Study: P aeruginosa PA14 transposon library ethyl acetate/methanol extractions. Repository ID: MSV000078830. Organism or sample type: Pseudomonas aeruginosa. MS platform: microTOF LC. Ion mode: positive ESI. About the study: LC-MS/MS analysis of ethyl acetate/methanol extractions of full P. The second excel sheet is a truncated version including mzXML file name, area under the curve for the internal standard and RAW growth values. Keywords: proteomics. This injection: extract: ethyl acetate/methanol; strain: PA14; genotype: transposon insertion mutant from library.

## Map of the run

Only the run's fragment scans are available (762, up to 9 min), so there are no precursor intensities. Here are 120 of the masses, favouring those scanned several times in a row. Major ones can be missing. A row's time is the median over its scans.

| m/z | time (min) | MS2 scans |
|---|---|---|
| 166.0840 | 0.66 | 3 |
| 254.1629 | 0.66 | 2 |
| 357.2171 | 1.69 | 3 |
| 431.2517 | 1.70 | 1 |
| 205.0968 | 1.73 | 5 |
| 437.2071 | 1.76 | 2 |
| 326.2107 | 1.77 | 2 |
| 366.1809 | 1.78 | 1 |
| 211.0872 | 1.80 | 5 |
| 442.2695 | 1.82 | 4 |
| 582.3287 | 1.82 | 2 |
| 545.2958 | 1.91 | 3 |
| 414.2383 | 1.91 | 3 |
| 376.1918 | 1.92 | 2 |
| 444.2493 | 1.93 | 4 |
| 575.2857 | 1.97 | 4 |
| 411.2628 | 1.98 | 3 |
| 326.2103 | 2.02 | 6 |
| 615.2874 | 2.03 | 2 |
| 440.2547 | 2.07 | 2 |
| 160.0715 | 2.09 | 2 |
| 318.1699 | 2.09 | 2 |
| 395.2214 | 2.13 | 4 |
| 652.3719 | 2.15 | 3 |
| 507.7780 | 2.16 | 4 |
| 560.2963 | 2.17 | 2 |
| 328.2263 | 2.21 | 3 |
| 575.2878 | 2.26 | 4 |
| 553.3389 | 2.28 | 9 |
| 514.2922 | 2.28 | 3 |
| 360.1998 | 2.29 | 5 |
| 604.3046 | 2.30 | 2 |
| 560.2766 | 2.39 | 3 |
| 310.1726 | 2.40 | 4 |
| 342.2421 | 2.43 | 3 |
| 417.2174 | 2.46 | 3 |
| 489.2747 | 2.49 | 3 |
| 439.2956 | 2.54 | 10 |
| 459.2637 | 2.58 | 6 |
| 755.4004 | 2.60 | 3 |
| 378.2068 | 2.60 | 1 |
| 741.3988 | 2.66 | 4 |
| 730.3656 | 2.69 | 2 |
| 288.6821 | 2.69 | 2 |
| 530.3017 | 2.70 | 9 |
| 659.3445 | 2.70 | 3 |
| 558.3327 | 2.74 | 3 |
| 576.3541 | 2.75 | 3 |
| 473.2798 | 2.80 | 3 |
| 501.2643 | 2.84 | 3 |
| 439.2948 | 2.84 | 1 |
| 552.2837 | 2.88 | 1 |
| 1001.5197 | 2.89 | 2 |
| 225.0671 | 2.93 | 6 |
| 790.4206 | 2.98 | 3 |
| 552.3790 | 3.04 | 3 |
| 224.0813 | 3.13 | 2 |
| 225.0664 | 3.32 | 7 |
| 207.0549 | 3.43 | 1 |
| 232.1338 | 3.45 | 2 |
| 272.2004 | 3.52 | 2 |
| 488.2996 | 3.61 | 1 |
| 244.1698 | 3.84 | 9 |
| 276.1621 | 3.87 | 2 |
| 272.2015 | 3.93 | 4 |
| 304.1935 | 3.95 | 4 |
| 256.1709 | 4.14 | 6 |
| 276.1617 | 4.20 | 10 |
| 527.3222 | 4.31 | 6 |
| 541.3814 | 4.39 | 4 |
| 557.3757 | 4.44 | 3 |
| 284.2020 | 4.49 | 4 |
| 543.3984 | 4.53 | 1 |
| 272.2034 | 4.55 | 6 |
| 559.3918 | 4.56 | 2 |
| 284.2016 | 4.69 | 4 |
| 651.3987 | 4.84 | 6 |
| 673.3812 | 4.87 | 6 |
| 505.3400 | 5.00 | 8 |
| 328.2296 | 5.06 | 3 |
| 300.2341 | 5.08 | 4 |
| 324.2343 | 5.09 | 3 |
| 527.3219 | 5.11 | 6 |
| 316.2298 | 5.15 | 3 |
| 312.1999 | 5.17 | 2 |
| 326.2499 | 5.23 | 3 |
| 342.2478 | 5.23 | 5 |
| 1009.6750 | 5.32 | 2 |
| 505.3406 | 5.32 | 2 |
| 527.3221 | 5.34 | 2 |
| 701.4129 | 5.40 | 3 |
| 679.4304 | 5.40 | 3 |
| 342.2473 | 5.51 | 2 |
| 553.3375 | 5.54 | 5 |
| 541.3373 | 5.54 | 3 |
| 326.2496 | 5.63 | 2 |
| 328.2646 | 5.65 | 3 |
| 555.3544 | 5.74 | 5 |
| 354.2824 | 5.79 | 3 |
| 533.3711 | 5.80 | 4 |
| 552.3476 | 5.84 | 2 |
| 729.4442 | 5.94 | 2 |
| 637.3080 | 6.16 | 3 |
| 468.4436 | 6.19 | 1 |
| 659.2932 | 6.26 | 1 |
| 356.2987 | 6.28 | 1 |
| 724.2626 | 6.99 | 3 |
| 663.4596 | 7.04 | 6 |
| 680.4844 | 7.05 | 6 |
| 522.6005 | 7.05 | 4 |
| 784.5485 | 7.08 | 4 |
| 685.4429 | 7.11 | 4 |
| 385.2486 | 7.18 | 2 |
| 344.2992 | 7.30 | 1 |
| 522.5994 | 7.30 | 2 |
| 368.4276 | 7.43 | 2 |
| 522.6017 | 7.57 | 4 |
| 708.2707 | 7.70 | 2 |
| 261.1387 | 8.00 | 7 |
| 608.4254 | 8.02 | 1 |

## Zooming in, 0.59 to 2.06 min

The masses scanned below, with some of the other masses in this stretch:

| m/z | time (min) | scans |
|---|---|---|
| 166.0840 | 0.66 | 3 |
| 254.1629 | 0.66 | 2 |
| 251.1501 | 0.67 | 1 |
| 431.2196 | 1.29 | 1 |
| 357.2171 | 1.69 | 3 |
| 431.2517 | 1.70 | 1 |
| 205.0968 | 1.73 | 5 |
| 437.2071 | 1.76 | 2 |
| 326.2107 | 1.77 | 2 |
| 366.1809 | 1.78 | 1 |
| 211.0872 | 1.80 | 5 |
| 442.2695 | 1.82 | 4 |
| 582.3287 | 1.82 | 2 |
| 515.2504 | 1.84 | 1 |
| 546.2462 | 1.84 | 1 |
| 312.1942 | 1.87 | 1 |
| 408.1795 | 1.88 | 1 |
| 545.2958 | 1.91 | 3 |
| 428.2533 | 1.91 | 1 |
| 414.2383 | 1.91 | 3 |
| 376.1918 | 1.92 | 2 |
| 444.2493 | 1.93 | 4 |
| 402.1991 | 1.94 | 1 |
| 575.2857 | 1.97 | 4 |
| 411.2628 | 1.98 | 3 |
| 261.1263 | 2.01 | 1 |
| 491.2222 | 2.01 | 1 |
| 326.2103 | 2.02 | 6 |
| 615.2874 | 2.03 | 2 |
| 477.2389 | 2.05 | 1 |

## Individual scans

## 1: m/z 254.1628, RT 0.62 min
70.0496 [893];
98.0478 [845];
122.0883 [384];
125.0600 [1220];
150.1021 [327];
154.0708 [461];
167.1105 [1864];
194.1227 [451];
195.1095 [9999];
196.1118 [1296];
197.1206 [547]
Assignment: Ion formula probably C11H20N5O2+. This scan alone may not settle the call. Confidence 0.69.
Annotated peaks: 125.0600 = C7H9O2+ | 154.0708 = C5H8N5O+
Ranked candidates for C11H19N5O2 [M+H]+: Verpacamide A, NC(N)=NCCCC1NC(=O)C2CCCN2C1=O, p=0.41 | other, p=0.59

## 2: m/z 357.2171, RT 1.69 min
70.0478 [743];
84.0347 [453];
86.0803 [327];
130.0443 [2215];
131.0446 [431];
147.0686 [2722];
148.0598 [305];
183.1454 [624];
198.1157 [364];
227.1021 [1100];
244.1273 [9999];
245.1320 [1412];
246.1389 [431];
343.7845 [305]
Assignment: Ion C16H29N4O5+, likely [M+H]+ of C16H28N4O5; structure open. This scan alone may not settle the call. Confidence 0.89.
Annotated peaks: 131.0446 = C4H7N2O3+ | 227.1021 = C10H15N2O4+ | 244.1273 = C10H18N3O4+
Ranked candidates for C16H28N4O5 [M+H]+: Ile-Pro-Gln, CCC(C)C(N)C(=O)N1CCCC1C(=O)NC(CCC(N)=O)C(=O)O, p=0.10 | Leu-Pro-Gln, CC(C)CC(N)C(=O)N1CCCC1C(=O)NC(CCC(N)=O)C(=O)O, p=0.07 | other, p=0.83

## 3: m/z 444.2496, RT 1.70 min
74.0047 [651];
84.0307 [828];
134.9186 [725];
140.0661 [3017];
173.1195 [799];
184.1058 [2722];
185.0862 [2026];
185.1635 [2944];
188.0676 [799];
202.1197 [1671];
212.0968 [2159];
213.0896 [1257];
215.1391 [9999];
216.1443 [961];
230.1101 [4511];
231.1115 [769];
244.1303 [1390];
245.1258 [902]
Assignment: Ion C19H34N5O7+, likely [M+H]+ of C19H33N5O7; structure open. This scan alone may not settle the call. Confidence 0.77.
Annotated peaks: 188.0676 = C6H10N3O4+ | 202.1197 = C8H16N3O3+ | 215.1391 = C10H19N2O3+ | 245.1258 = C9H17N4O4+

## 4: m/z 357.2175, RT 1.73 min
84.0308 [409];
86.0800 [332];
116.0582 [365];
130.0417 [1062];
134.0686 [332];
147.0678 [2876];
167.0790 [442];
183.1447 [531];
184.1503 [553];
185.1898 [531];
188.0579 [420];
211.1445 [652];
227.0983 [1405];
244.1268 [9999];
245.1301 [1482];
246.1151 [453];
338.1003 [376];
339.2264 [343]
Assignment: Ion C16H29N4O5+, likely [M+H]+ of C16H28N4O5; structure open. This scan alone may not settle the call. Confidence 0.81.
Annotated peaks: 185.1898 = C12H25O+ | 211.1445 = C11H19N2O2+ | 244.1268 = C10H18N3O4+ | 246.1151 = C14H16NO3+
Ranked candidates for C16H28N4O5 [M+H]+: Ile-Pro-Gln, CCC(C)C(N)C(=O)N1CCCC1C(=O)NC(CCC(N)=O)C(=O)O, p=0.10 | Leu-Pro-Gln, CC(C)CC(N)C(=O)N1CCCC1C(=O)NC(CCC(N)=O)C(=O)O, p=0.07 | other, p=0.83

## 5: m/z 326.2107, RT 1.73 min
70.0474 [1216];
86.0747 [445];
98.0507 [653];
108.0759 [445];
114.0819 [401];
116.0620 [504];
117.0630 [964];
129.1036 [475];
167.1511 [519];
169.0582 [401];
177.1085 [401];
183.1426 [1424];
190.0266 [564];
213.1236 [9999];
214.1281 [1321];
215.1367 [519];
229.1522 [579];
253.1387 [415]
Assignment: Ion C16H28N3O4+, likely [M+H]+ of C16H27N3O4; structure open. This scan alone may not settle the call. Confidence 0.76.
Annotated peaks: 129.1036 = C6H13N2O+ | 213.1236 = C10H17N2O3+ | 215.1367 = C10H19N2O3+ | 229.1522 = C11H21N2O3+ loss of C5H7NO
Ranked candidates for C16H27N3O4 [M+H]+: Ile-Pro-Pro, CCC(C)C(N)C(=O)N1CCCC1C(=O)N1CCCC1C(=O)O, p=0.25 | Leu-Pro-Pro, CC(C)CC(N)C(=O)N1CCCC1C(=O)N1CCCC1C(=O)O, p=0.22 | other, p=0.53

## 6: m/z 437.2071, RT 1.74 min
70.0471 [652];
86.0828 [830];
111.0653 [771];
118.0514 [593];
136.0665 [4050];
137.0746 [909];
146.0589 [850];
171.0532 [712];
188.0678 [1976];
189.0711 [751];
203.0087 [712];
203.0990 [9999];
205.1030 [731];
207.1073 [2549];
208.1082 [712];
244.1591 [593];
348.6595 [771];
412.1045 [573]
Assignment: Composition C20H29N4O7+; not identified further. This scan alone may not settle the call.

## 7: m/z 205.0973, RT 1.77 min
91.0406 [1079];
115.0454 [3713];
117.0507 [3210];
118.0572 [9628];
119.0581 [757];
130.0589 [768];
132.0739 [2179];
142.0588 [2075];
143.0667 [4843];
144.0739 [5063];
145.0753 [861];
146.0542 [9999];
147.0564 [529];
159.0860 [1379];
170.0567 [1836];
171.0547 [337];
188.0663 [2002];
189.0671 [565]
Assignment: Ion formula probably C11H13N2O2+. This scan alone may not settle the call. Some main peaks are unassigned, so the spectrum may be mixed.

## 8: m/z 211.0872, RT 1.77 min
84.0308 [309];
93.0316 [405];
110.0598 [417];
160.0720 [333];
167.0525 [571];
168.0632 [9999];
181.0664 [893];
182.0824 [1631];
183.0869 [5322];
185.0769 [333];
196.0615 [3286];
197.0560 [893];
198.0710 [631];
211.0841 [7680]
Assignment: Composition C13H11N2O+; not identified further. This scan alone may not settle the call. Some main peaks are unassigned, so the spectrum may be mixed.

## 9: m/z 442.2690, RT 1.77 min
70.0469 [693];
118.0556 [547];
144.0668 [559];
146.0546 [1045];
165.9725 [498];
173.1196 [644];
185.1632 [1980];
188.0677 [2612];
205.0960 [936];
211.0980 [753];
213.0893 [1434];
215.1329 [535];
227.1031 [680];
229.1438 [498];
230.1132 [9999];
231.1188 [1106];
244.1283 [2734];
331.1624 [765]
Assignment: Ion formula probably C20H36N5O6+. This scan alone may not settle the call. Confidence 0.71.
Annotated peaks: 144.0668 = C6H10NO3+ | 146.0546 = C4H8N3O3+ | 188.0677 = C6H10N3O4+ | 205.0960 = C11H13N2O2+ | 227.1031 = C10H15N2O4+ | 230.1132 = C9H16N3O4+ | 244.1283 = C10H18N3O4+

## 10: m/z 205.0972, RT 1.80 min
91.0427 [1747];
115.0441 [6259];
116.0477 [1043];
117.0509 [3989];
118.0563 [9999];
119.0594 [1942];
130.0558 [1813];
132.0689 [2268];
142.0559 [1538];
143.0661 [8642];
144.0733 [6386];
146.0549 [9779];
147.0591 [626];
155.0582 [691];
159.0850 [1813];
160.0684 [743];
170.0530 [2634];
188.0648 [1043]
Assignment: Ion formula probably C11H13N2O2+. This scan alone may not settle the call. Some main peaks are unassigned, so the spectrum may be mixed.

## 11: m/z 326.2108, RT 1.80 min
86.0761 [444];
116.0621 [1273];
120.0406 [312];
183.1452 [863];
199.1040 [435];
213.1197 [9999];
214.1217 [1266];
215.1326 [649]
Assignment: Ion formula probably C16H28N3O4+. This scan alone may not settle the call. Some main peaks are unassigned, so the spectrum may be mixed.

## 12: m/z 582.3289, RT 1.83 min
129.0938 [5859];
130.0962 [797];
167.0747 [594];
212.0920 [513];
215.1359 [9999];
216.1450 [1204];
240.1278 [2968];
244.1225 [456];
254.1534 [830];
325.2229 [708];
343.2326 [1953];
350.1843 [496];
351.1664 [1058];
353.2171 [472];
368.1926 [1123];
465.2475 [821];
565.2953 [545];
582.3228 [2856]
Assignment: Ion C26H44N7O8+, likely [M+H]+ of C26H43N7O8; structure open. Confidence 0.90. Likely class: Polypeptides. This scan alone may not settle the call.
Annotated peaks: 216.1450 = C8H18N5O2+ | 240.1278 = C6H18N5O5+ | 244.1225 = C5H18N5O6+ | 254.1534 = C17H20NO+ | 565.2953 = C26H41N6O8+ loss of NH3 | 582.3228 = C26H44N7O8+ precursor
Ranked candidates for C26H43N7O8 [M+H]+: CC(C)C(NC(=O)C1CCCN1C(=O)C(CCCCN)NC(=O)C(CCC(N)=O)NC(=O)C1CCC(=O)N1)C(=O)O (in silico), p=0.14 | other, p=0.86

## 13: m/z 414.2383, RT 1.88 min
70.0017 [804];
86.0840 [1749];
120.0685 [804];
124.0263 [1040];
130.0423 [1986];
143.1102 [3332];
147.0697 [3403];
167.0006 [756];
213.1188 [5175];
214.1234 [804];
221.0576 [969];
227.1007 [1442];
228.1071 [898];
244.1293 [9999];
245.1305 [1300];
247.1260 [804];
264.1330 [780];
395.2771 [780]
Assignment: Ion C18H32N5O6+, likely [M+H]+ of C18H31N5O6; structure open. This scan alone may not settle the call. Confidence 0.79.
Annotated peaks: 213.1188 = C5H17N4O5+ | 228.1071 = C8H14N5O3+ | 244.1293 = C10H18N3O4+ | 247.1260 = C10H19N2O5+

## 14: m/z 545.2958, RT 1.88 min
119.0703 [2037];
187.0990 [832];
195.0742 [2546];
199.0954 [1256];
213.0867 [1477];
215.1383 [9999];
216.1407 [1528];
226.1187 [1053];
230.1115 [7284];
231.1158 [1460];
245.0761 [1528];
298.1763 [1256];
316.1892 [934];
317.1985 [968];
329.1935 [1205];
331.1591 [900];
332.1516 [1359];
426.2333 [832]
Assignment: Ion C23H41N6O9+, likely [M+H]+ of C23H40N6O9; structure open. This scan alone may not settle the call. Confidence 0.80.
Annotated peaks: 119.0703 = C5H11O3+ | 215.1383 = C10H19N2O3+ | 226.1187 = C10H16N3O3+ | 298.1763 = C14H24N3O4+ | 426.2333 = C19H32N5O6+

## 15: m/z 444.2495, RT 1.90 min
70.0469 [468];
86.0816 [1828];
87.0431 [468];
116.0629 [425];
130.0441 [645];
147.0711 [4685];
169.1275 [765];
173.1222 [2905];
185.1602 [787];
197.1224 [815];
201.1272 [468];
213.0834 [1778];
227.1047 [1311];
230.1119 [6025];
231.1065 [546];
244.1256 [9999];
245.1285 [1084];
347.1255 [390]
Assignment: Ion C19H34N5O7+, likely [M+H]+ of C19H33N5O7; structure open. This scan alone may not settle the call. Confidence 0.80.
Annotated peaks: 87.0431 = C4H7O2+ | 197.1224 = C5H17N4O4+ | 201.1272 = C14H17O+ | 213.0834 = C4H13N4O6+ | 231.1065 = C8H15N4O4+ | 244.1256 = C5H18N5O6+
Ranked candidates for C19H33N5O7 [M+H]+: CC(C)C(NC(=O)C(N)C(C)O)C(=O)N1CCCC1C(=O)NC(CCC(N)=O)C(=O)O (in silico), p=0.06 | CCC(C)C(NC(=O)C(N)CO)C(=O)N1CCCC1C(=O)NC(CCC(N)=O)C(=O)O (in silico), p=0.04 | other, p=0.90

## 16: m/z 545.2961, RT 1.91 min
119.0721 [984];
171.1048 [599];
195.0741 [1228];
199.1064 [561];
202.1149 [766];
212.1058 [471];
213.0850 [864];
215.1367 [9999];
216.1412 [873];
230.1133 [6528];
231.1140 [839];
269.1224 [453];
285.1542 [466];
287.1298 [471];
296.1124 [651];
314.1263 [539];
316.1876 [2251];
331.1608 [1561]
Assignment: Ion C23H41N6O9+, likely [M+H]+ of C23H40N6O9; structure open. Confidence 0.86. Likely class: Carboxylic acids and derivatives. This scan alone may not settle the call.
Annotated peaks: 199.1064 = C9H15N2O3+ | 212.1058 = C14H14NO+ | 230.1133 = C9H16N3O4+ | 314.1263 = C14H20NO7+
Ranked candidates for C23H40N6O9 [M+H]+: CC(C)C(NC(=O)C1CCCN1C(=O)C(NC(=O)C(CCC(N)=O)NC(=O)C(N)C(C)O)C(C)O)C(=O)O (in silico), p=0.15 | other, p=0.85

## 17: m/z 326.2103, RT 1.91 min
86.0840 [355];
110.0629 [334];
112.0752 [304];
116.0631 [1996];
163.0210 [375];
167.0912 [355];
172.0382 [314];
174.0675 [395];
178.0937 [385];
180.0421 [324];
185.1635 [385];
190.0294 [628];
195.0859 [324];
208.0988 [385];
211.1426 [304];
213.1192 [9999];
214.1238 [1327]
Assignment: Ion formula probably C16H28N3O4+. This scan alone may not settle the call. Some main peaks are unassigned, so the spectrum may be mixed.

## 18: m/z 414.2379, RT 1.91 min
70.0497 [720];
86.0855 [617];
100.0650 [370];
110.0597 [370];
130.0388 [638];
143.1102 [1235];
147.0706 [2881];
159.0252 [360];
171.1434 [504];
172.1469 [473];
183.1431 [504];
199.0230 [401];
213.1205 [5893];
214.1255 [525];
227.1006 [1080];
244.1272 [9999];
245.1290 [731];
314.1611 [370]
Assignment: Ion C18H32N5O6+, likely [M+H]+ of C18H31N5O6; structure open. This scan alone may not settle the call. Confidence 0.78.
Annotated peaks: 130.0388 = C7H4N3+ | 213.1205 = C5H17N4O5+

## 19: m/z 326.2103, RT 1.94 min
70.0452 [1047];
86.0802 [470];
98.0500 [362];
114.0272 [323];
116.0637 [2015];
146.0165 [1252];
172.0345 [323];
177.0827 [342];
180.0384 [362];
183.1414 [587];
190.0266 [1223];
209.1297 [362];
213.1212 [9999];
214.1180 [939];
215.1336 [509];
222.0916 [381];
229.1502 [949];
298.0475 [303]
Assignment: Ion C16H28N3O4+, likely [M+H]+ of C16H27N3O4; structure open. This scan alone may not settle the call. Confidence 0.74.
Annotated peaks: 213.1212 = C10H17N2O3+ | 214.1180 = C9H16N3O3+
Ranked candidates for C16H27N3O4 [M+H]+: Ile-Pro-Pro, CCC(C)C(N)C(=O)N1CCCC1C(=O)N1CCCC1C(=O)O, p=0.24 | Leu-Pro-Pro, CC(C)CC(N)C(=O)N1CCCC1C(=O)N1CCCC1C(=O)O, p=0.23 | other, p=0.53

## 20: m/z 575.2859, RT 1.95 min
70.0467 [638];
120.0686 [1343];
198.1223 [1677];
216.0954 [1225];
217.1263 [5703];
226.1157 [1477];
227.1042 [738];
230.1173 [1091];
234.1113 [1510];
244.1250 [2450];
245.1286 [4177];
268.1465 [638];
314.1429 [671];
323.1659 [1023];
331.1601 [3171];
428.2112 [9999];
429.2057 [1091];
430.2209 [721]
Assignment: [M+H]+ of C27H38N6O8; a weak lead is NC(=O)CCC(NC(=O)C1CCCN1C(=O)C1CCCN1C(=O)C(N)Cc1ccccc1)C(=O)NC(CO)C(=O)O or something close to it. Confidence 0.64. Likely class: Polypeptides. This scan alone may not settle the call.
Annotated peaks: 226.1157 = C5H16N5O5+ | 230.1173 = C14H16NO2+ | 234.1113 = C13H16NO3+ | 244.1250 = C5H18N5O6+ | 245.1286 = C14H17N2O2+ | 268.1465 = C16H18N3O+

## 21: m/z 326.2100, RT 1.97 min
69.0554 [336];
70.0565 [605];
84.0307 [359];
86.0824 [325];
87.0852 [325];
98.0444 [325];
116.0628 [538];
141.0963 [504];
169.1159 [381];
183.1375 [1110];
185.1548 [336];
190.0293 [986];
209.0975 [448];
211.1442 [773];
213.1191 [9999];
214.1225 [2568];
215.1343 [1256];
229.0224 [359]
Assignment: Ion formula probably C16H28N3O4+. This scan alone may not settle the call. Some main peaks are unassigned, so the spectrum may be mixed.

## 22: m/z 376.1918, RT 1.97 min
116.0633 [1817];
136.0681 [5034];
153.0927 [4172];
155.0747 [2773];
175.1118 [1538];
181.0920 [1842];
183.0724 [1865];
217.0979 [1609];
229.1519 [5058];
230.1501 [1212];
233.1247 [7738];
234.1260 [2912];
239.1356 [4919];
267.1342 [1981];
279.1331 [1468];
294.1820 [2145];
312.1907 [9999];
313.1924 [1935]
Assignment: Ion formula probably C19H26N3O5+. This scan alone may not settle the call. Confidence 0.56.
Annotated peaks: 153.0927 = C9H13O2+ | 175.1118 = C12H15O+ | 217.0979 = C12H13N2O2+ | 229.1519 = C11H21N2O3+ | 230.1501 = C10H20N3O3+ | 267.1342 = C13H19N2O4+ | 279.1331 = C14H19N2O4+ loss of C5H7NO | 294.1820 = C15H24N3O3+ loss of C4H2O2
Ranked candidates for C19H25N3O5 [M+H]+: Pro-Tyr-Pro, O=C(NC(Cc1ccc(O)cc1)C(=O)N1CCCC1C(=O)O)C1CCCN1, p=0.21 | other, p=0.79

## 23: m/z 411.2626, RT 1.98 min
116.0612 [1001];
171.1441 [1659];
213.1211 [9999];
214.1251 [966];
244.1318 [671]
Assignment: Likely CC(C)C(N)C(=O)NC(C(=O)N1CCCC1C(=O)N1CCCC1C(=O)O)C(C)C or a close isomer (C20H34N4O5, [M+H]+). Confidence 0.74. Likely class: Polypeptides.
Annotated peaks: 244.1318 = C10H18N3O4+

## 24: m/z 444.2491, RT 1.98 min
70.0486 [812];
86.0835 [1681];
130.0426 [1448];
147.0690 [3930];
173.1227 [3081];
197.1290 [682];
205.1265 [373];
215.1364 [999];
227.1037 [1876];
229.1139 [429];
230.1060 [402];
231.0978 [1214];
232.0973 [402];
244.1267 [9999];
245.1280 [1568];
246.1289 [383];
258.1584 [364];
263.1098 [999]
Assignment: Ion C19H34N5O7+, likely [M+H]+ of C19H33N5O7; structure open. This scan alone may not settle the call. Confidence 0.88.
Annotated peaks: 197.1290 = C10H17N2O2+ | 227.1037 = C10H15N2O4+ | 229.1139 = C5H17N4O6+ | 230.1060 = C11H12N5O+ | 231.0978 = C9H15N2O5+ | 232.0973 = C13H14NO3+ | 263.1098 = C11H19O7+
Ranked candidates for C19H33N5O7 [M+H]+: CC(C)C(NC(=O)C(N)C(C)O)C(=O)N1CCCC1C(=O)NC(CCC(N)=O)C(=O)O (in silico), p=0.06 | CCC(C)C(NC(=O)C(N)CO)C(=O)N1CCCC1C(=O)NC(CCC(N)=O)C(=O)O (in silico), p=0.04 | other, p=0.90

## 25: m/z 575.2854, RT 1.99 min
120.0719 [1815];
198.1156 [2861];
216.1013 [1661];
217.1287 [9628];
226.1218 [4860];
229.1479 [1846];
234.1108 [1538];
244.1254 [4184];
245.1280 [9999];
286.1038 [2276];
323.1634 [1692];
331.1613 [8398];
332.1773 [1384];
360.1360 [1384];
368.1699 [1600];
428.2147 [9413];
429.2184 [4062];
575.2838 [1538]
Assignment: [M+H]+ of C27H38N6O8; a weak lead is NC(=O)CCC(NC(=O)C1CCCN1C(=O)C1CCCN1C(=O)C(N)Cc1ccccc1)C(=O)NC(CO)C(=O)O or something close to it. This scan alone may not settle the call. Confidence 0.59.
Annotated peaks: 216.1013 = C13H14NO2+ | 217.1287 = C8H17N4O3+ | 226.1218 = C15H16NO+ | 244.1254 = C5H18N5O6+ | 245.1280 = C14H17N2O2+ | 286.1038 = C11H16N3O6+ | 360.1360 = C14H22N3O8+ | 575.2838 = C27H39N6O8+ precursor

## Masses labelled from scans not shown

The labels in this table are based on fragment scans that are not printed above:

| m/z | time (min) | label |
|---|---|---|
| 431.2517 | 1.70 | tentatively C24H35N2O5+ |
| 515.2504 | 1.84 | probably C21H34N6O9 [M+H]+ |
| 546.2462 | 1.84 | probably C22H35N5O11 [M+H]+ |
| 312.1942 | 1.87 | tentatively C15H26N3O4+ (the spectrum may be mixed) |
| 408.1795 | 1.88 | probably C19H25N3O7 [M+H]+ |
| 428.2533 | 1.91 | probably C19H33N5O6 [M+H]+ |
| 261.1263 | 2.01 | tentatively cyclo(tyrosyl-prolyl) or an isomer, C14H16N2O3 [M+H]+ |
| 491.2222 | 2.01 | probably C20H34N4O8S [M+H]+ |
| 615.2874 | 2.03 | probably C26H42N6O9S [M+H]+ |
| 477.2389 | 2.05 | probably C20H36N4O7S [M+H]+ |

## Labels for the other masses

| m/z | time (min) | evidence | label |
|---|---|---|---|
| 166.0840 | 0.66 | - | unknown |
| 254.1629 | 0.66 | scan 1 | tentatively C11H20N5O2+ |
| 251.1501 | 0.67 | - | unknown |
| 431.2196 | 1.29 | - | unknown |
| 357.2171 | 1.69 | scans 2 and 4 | probably C16H28N4O5 [M+H]+ |
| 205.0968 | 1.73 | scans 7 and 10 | tentatively C11H13N2O2+ (the spectrum may be mixed) |
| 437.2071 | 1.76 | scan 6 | probably C20H29N4O7+ |
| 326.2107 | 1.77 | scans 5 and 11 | probably C16H27N3O4 [M+H]+ |
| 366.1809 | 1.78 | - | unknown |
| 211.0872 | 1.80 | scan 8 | probably C13H11N2O+ (the spectrum may be mixed) |
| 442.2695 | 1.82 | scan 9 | tentatively C20H36N5O6+ |
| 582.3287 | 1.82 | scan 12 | probably C26H43N7O8 [M+H]+ |
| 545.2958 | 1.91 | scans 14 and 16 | probably C23H40N6O9 [M+H]+ |
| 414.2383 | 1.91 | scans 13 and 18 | probably C18H31N5O6 [M+H]+ |
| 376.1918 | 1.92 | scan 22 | tentatively C19H26N3O5+ |
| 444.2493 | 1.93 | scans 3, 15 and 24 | probably C19H33N5O7 [M+H]+ |
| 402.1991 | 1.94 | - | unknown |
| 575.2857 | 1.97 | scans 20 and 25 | tentatively NC(=O)CCC(NC(=O)C1CCCN1C(=O)C1CCCN1C(=O)C(N)Cc1ccccc1)C(=O)NC(CO)C(=O)O or an isomer, C27H38N6O8 [M+H]+ |
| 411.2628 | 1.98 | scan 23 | likely CC(C)C(N)C(=O)NC(C(=O)N1CCCC1C(=O)N1CCCC1C(=O)O)C(C)C or an isomer, C20H34N4O5 [M+H]+ |
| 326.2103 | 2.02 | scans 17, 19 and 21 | probably C16H27N3O4 [M+H]+ |